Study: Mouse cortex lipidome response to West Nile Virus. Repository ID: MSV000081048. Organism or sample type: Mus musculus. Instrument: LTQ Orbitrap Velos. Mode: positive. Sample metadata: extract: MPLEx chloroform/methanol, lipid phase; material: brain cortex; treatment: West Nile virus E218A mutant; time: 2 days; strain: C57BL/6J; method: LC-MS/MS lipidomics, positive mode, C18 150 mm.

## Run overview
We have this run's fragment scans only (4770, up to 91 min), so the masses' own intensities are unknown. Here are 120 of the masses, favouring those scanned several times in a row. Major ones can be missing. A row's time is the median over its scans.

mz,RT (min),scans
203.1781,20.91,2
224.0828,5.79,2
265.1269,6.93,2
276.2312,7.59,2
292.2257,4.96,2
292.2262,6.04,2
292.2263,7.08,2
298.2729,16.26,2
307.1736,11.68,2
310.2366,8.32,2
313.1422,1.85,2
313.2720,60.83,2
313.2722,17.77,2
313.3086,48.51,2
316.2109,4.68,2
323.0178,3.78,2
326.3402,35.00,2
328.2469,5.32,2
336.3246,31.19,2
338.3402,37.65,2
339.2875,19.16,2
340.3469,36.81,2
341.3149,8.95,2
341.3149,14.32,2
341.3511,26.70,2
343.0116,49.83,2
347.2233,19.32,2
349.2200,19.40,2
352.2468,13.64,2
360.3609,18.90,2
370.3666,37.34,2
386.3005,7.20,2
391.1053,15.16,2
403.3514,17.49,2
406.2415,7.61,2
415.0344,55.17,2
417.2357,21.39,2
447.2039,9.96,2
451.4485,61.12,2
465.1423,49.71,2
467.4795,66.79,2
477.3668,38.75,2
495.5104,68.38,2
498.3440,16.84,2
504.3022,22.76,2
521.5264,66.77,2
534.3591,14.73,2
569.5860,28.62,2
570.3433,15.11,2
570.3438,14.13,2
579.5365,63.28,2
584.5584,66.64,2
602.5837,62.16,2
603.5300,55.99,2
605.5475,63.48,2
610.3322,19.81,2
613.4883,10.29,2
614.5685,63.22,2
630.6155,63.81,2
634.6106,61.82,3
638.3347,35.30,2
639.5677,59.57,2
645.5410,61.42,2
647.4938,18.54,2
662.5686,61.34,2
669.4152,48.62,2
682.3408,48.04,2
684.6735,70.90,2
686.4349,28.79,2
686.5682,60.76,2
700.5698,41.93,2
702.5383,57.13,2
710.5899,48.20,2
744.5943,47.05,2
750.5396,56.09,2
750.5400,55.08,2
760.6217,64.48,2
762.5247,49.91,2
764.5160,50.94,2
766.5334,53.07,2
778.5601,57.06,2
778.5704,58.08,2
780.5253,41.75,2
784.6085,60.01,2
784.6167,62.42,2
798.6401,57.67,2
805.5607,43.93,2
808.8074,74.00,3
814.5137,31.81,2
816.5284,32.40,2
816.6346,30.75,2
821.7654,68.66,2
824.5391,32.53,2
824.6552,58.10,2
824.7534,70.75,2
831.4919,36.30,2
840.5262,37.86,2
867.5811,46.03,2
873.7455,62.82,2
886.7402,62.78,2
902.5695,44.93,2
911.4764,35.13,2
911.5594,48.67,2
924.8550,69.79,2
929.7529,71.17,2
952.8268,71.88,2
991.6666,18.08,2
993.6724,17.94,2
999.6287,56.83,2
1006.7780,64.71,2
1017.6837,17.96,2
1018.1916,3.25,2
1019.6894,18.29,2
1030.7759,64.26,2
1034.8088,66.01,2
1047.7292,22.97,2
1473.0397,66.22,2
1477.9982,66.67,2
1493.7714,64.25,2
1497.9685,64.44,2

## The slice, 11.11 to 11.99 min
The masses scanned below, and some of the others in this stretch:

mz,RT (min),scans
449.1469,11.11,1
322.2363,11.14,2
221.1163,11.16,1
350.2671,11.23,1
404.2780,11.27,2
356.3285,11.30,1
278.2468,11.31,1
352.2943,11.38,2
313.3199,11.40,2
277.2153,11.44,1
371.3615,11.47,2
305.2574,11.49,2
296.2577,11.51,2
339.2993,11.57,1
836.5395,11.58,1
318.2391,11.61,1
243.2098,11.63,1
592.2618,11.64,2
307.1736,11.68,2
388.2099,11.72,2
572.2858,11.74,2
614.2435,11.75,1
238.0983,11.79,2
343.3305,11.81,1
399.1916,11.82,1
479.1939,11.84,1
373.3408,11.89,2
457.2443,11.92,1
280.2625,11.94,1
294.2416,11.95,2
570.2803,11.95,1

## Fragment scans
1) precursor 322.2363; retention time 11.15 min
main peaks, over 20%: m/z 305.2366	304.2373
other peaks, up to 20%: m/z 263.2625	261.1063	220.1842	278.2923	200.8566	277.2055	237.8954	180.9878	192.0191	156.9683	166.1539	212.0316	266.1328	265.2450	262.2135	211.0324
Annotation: Tentative composition C19H32NO3+.

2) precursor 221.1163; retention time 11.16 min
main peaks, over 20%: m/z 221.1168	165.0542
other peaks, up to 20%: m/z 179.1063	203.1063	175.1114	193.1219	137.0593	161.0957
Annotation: The ion is C13H17O3+. (p = 1.00).
Fragment ions: 165.0542 = C9H9O3+ | 175.1114 = C12H15O+ | 179.1063 = C11H15O2+ | 193.1219 = C12H17O2+ | 203.1063 = C13H15O2+ | 221.1168 = C13H17O3+ precursor

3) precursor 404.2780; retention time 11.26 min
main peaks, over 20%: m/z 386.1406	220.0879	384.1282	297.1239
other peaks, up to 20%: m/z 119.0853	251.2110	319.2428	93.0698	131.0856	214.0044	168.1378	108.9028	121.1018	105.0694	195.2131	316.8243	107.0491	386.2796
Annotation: By mass alone: 131.0856 C10H11+, 119.0853 C9H11+, 107.0491 C7H7O+, 105.0694 C8H9+, 93.0698 C7H9+.

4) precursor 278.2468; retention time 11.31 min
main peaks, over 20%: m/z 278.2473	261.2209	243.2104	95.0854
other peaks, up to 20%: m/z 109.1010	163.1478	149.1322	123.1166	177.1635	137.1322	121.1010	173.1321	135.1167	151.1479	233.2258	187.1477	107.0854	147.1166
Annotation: The ion is C18H32NO+. (p = 0.98).
Fragment ions: 95.0854 = C7H11+ | 107.0854 = C8H11+ | 109.1010 = C8H13+ | 121.1010 = C9H13+ | 123.1166 = C9H15+ | 135.1167 = C10H15+ | 137.1322 = C10H17+ | 147.1166 = C11H15+ | 149.1322 = C11H17+ | 151.1479 = C11H19+ | 163.1478 = C12H19+ | 177.1635 = C13H21+ | 233.2258 = C17H29+ | 243.2104 = C18H27+ | 261.2209 = C18H29O+ | 278.2473 = C18H32NO+ precursor

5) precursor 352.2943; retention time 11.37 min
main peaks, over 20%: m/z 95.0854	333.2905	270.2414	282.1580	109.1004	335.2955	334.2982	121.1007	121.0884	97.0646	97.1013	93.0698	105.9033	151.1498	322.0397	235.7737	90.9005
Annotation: Tentative composition C20H38N3O2+. This scan alone may not settle the call. (p = 0.76).
Fragment ions: 93.0698 = C7H9+ | 95.0854 = C7H11+ | 97.0646 = C6H9O+ | 97.1013 = C7H13+ | 109.1004 = C8H13+ | 121.0884 = C8H11N+• | 121.1007 = C9H13+ | 270.2414 = C16H32NO2+

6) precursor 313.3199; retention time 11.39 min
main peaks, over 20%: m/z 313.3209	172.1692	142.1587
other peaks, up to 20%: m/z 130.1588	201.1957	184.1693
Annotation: Likely formula C19H40N2O ([M+H]+, ion C19H41N2O+). (p = 1.00).
Fragment ions: 142.1587 = C9H20N+ | 172.1692 = C10H22NO+ | 313.3209 = C19H41N2O+ precursor
Ranked candidates for C19H40N2O [M+H]+: 10% CCCCCCCCNCCC(=O)NCCCCCCCC (in silico) | 90% not listed

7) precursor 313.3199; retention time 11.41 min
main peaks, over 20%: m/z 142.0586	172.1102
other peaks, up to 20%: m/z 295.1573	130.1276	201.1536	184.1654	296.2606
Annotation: The ion is C19H41N2O+. This scan alone may not settle the call.

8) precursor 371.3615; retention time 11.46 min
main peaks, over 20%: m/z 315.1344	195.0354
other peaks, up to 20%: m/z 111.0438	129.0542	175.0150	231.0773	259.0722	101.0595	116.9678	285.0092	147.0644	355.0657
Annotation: By mass alone: 111.0438 C6H7O2+, 101.0595 C5H9O2+.

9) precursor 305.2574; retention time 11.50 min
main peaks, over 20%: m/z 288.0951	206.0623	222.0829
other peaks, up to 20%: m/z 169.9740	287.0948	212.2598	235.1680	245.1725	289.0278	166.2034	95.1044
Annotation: The ion is C19H33N2O+. This scan alone may not settle the call.

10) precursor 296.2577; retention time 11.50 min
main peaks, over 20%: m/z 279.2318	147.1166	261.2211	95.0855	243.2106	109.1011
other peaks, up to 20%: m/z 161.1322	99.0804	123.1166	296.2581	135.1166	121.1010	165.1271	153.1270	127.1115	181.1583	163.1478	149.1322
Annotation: The ion is C18H34NO2+. (p = 1.00).
Fragment ions: 95.0855 = C7H11+ | 99.0804 = C6H11O+ | 109.1011 = C8H13+ | 121.1010 = C9H13+ | 123.1166 = C9H15+ | 127.1115 = C8H15O+ | 135.1166 = C10H15+ | 147.1166 = C11H15+ | 149.1322 = C11H17+ | 153.1270 = C10H17O+ | 161.1322 = C12H17+ | 163.1478 = C12H19+ | 165.1271 = C11H17O+ | 181.1583 = C12H21O+ | 243.2106 = C18H27+ | 261.2211 = C18H29O+ | 279.2318 = C18H31O2+ | 296.2581 = C18H34NO2+ precursor

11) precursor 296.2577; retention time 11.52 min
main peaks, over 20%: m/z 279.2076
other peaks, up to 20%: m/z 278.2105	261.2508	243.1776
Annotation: The ion is C18H34NO2+. This scan alone may not settle the call. Much of the strong signal is not assigned to this ion.

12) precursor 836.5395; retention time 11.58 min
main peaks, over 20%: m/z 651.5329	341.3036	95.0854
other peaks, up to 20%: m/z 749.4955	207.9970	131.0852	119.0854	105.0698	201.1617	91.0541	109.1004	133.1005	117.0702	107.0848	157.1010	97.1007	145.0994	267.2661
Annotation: [M+H]+ of PS 40:6, C46H78NO10P (rule-based lipid annotation). Only the total of carbons and double bonds is known.
Fragment ions: 91.0541 = C7H7+ | 95.0854 = C7H11+ | 97.1007 = C7H13+ | 105.0698 = C8H9+ | 107.0848 = C8H11+ | 109.1004 = C8H13+ | 117.0702 = C9H9+ | 119.0854 = C9H11+ | 131.0852 = C10H11+ | 133.1005 = C10H13+ | 157.1010 = C12H13+ | 341.3036 = C21H41O3+

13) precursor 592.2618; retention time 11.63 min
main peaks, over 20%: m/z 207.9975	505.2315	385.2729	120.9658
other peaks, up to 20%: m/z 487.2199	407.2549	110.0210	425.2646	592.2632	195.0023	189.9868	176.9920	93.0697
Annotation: Probably LPS 22:6, C28H44NO9P, as [M+Na]+. (p = 0.79).
Fragment ions: 110.0210 = C3H5NNaO2+ | 195.0023 = C3H9NaO6P+ | 207.9975 = C3H8NNaO6P+ | 385.2729 = C25H37O3+ | 487.2199 = C25H37NaO6P+ | 592.2632 = C28H44NNaO9P+ precursor

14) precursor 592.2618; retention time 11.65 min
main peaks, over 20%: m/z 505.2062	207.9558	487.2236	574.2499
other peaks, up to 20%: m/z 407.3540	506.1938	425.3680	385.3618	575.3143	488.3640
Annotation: The ion is C28H44NNaO9P+. This scan alone may not settle the call.

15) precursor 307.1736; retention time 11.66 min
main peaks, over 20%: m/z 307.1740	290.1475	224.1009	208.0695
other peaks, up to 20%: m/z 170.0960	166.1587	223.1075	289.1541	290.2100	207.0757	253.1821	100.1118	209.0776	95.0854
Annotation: Neutral losses: NH3 to 290.1475. Tentative formulas, best first: C13H24N4NaO3+, score 0.23.

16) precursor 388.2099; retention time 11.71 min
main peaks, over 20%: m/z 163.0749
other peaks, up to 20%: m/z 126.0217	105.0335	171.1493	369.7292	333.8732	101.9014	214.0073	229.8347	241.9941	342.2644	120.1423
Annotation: The ion is C22H30NO5+. This scan alone may not settle the call. (p = 0.98).
Fragment ions: 105.0335 = C7H5O+ | 163.0749 = C10H11O2+

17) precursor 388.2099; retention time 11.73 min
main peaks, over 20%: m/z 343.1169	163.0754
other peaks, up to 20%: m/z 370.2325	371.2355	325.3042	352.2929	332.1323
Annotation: Tentative composition C22H30NO5+. This scan alone may not settle the call. Much of the strong signal is not assigned to this ion.

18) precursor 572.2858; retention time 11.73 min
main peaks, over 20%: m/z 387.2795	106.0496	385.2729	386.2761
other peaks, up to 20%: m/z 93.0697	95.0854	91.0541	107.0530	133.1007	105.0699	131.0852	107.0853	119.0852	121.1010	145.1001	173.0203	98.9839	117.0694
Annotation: By mass alone: 145.1001 C11H13+, 133.1007 C10H13+, 131.0852 C10H11+, 121.1010 C9H13+, 119.0852 C9H11+, 117.0694 C9H9+, 107.0853 C8H11+, 106.0496 C3H8NO3+, 105.0699 C8H9+, 95.0854 C7H11+, 93.0697 C7H9+, 91.0541 C7H7+.

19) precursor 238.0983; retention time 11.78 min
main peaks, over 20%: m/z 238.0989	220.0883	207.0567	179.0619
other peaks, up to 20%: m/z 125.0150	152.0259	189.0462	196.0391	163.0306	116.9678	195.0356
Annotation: [M+H]+, C13H16ClNO, CNC1(c2ccccc2Cl)CCCCC1=O, Ketamine [level 2].
Fragment ions: 125.0150 = C7H6Cl+ chlorobenzyl | 152.0259 = C8H7ClN+ | 163.0306 = C10H8Cl+ | 179.0619 = C11H12Cl+ | 189.0462 = C12H10Cl+ | 207.0567 = C12H12ClO+ | 220.0883 = C13H15ClN+ | 238.0989 = C13H17ClNO+ precursor

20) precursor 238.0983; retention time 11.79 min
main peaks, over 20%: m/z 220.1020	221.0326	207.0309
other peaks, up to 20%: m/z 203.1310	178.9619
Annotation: The ion is C13H17ClNO+. This scan alone may not settle the call. Much of the strong signal is not assigned to this ion.

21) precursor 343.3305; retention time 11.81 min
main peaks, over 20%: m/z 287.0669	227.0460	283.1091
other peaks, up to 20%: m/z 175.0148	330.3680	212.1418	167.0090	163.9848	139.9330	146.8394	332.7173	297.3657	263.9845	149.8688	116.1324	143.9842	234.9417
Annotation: Tentative composition C20H43N2O2+. This scan alone may not settle the call.

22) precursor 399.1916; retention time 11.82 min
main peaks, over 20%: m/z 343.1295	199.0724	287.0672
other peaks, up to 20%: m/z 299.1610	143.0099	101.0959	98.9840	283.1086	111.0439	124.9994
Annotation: Neutral losses: C4H8 to 343.1295. Tentative formulas, best first: C20H32O6P+, score 0.49.

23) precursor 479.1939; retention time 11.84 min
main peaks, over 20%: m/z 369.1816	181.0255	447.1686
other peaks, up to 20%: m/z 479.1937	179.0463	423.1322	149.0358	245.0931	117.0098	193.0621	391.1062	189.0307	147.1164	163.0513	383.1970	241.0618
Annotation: Neutral losses: CH4O to 447.1686. Tentative formulas, best first: C21H37O8P2+, score 0.23.

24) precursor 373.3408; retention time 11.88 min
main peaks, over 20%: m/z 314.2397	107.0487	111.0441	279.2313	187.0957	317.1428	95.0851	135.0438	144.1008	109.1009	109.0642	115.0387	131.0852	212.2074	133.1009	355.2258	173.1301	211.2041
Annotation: By mass alone: 133.1009 C10H13+, 131.0852 C10H11+, 115.0387 C5H7O3+, 111.0441 C6H7O2+, 109.1009 C8H13+, 95.0851 C7H11+.

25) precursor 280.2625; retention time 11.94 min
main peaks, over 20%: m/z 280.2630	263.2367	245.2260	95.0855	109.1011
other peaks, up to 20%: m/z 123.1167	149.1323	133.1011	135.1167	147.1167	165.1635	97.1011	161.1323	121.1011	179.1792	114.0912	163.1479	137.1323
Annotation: Likely formula C18H33NO ([M+H]+, ion C18H34NO+). (p = 0.88).
Fragment ions: 95.0855 = C7H11+ | 97.1011 = C7H13+ | 109.1011 = C8H13+ | 114.0912 = C6H12NO+ | 121.1011 = C9H13+ | 123.1167 = C9H15+ | 133.1011 = C10H13+ | 135.1167 = C10H15+ | 137.1323 = C10H17+ | 147.1167 = C11H15+ | 149.1323 = C11H17+ | 163.1479 = C12H19+ | 165.1635 = C12H21+ | 179.1792 = C13H23+ | 245.2260 = C18H29+ | 263.2367 = C18H31O+ | 280.2630 = C18H34NO+ precursor

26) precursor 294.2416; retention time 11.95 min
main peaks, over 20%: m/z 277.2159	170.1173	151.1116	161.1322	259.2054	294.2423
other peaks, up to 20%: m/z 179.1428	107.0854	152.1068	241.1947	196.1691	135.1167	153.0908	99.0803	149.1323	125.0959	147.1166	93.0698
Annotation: The ion is C18H32NO2+. (p = 0.98).
Fragment ions: 93.0698 = C7H9+ | 99.0803 = C6H11O+ | 107.0854 = C8H11+ | 125.0959 = C8H13O+ | 135.1167 = C10H15+ | 147.1166 = C11H15+ | 149.1323 = C11H17+ | 151.1116 = C10H15O+ | 152.1068 = C9H14NO+ | 153.0908 = C9H13O2+ | 161.1322 = C12H17+ | 170.1173 = C9H16NO2+ | 179.1428 = C12H19O+ | 196.1691 = C12H22NO+ | 241.1947 = C18H25+ | 259.2054 = C18H27O+ | 277.2159 = C18H29O2+ | 294.2423 = C18H32NO2+ precursor

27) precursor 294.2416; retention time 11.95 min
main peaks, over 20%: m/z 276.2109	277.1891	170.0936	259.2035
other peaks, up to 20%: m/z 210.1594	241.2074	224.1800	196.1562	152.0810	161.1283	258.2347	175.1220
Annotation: The ion is C18H32NO2+. This scan alone may not settle the call.

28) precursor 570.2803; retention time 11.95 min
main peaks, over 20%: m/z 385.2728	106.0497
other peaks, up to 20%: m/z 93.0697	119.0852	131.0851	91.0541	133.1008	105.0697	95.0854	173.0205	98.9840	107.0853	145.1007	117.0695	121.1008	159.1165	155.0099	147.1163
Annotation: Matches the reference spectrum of LPS 22:6: C28H44NO9P, ion [M+H]+.
Fragment ions: 91.0541 = C7H7+ | 93.0697 = C7H9+ | 95.0854 = C7H11+ | 98.9840 = H4O4P+ | 105.0697 = C8H9+ | 106.0497 = C3H8NO3+ | 107.0853 = C8H11+ | 117.0695 = C9H9+ | 119.0852 = C9H11+ | 121.1008 = C9H13+ | 131.0851 = C10H11+ | 133.1008 = C10H13+ | 145.1007 = C11H13+ | 147.1163 = C11H15+ | 155.0099 = C3H8O5P+ | 159.1165 = C12H15+ | 173.0205 = C3H10O6P+ | 385.2728 = C25H37O3+

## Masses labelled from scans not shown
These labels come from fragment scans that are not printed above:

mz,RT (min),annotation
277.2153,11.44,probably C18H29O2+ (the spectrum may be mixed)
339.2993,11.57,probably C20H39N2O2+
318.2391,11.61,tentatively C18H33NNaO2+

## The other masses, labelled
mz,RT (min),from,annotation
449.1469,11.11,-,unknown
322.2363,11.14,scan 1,tentatively C19H32NO3+
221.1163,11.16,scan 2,C13H17O3+
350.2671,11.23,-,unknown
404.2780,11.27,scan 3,unknown
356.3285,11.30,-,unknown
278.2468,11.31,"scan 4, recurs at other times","C18H32NO+ (perhaps background, or a peak's tail)"
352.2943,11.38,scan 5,tentatively C20H38N3O2+
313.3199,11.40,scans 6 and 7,probably C19H40N2O [M+H]+
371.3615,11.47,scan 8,unknown
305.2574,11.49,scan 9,probably C19H33N2O+
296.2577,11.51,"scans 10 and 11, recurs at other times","C18H34NO2+ (perhaps background, or a peak's tail)"
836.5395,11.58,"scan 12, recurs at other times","PS 40:6, C46H78NO10P [M+H]+ (perhaps background, or a peak's tail)"
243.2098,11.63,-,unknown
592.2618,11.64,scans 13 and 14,"likely LPS 22:6, C28H44NO9P [M+Na]+"
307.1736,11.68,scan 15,unknown
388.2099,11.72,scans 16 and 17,probably C22H30NO5+
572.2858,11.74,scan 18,unknown
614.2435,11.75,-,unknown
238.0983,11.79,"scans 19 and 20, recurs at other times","putatively Ketamine, C13H16ClNO [M+H]+ (perhaps background, or a peak's tail)"
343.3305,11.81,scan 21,tentatively C20H43N2O2+
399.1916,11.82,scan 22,unknown
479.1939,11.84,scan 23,unknown
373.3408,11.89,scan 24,unknown
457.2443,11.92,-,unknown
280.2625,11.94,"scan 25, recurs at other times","probably C18H33NO [M+H]+ (perhaps background, or a peak's tail)"
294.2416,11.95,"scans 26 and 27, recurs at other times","C18H32NO2+ (perhaps background, or a peak's tail)"
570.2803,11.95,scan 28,"putatively LPS 22:6, C28H44NO9P [M+H]+"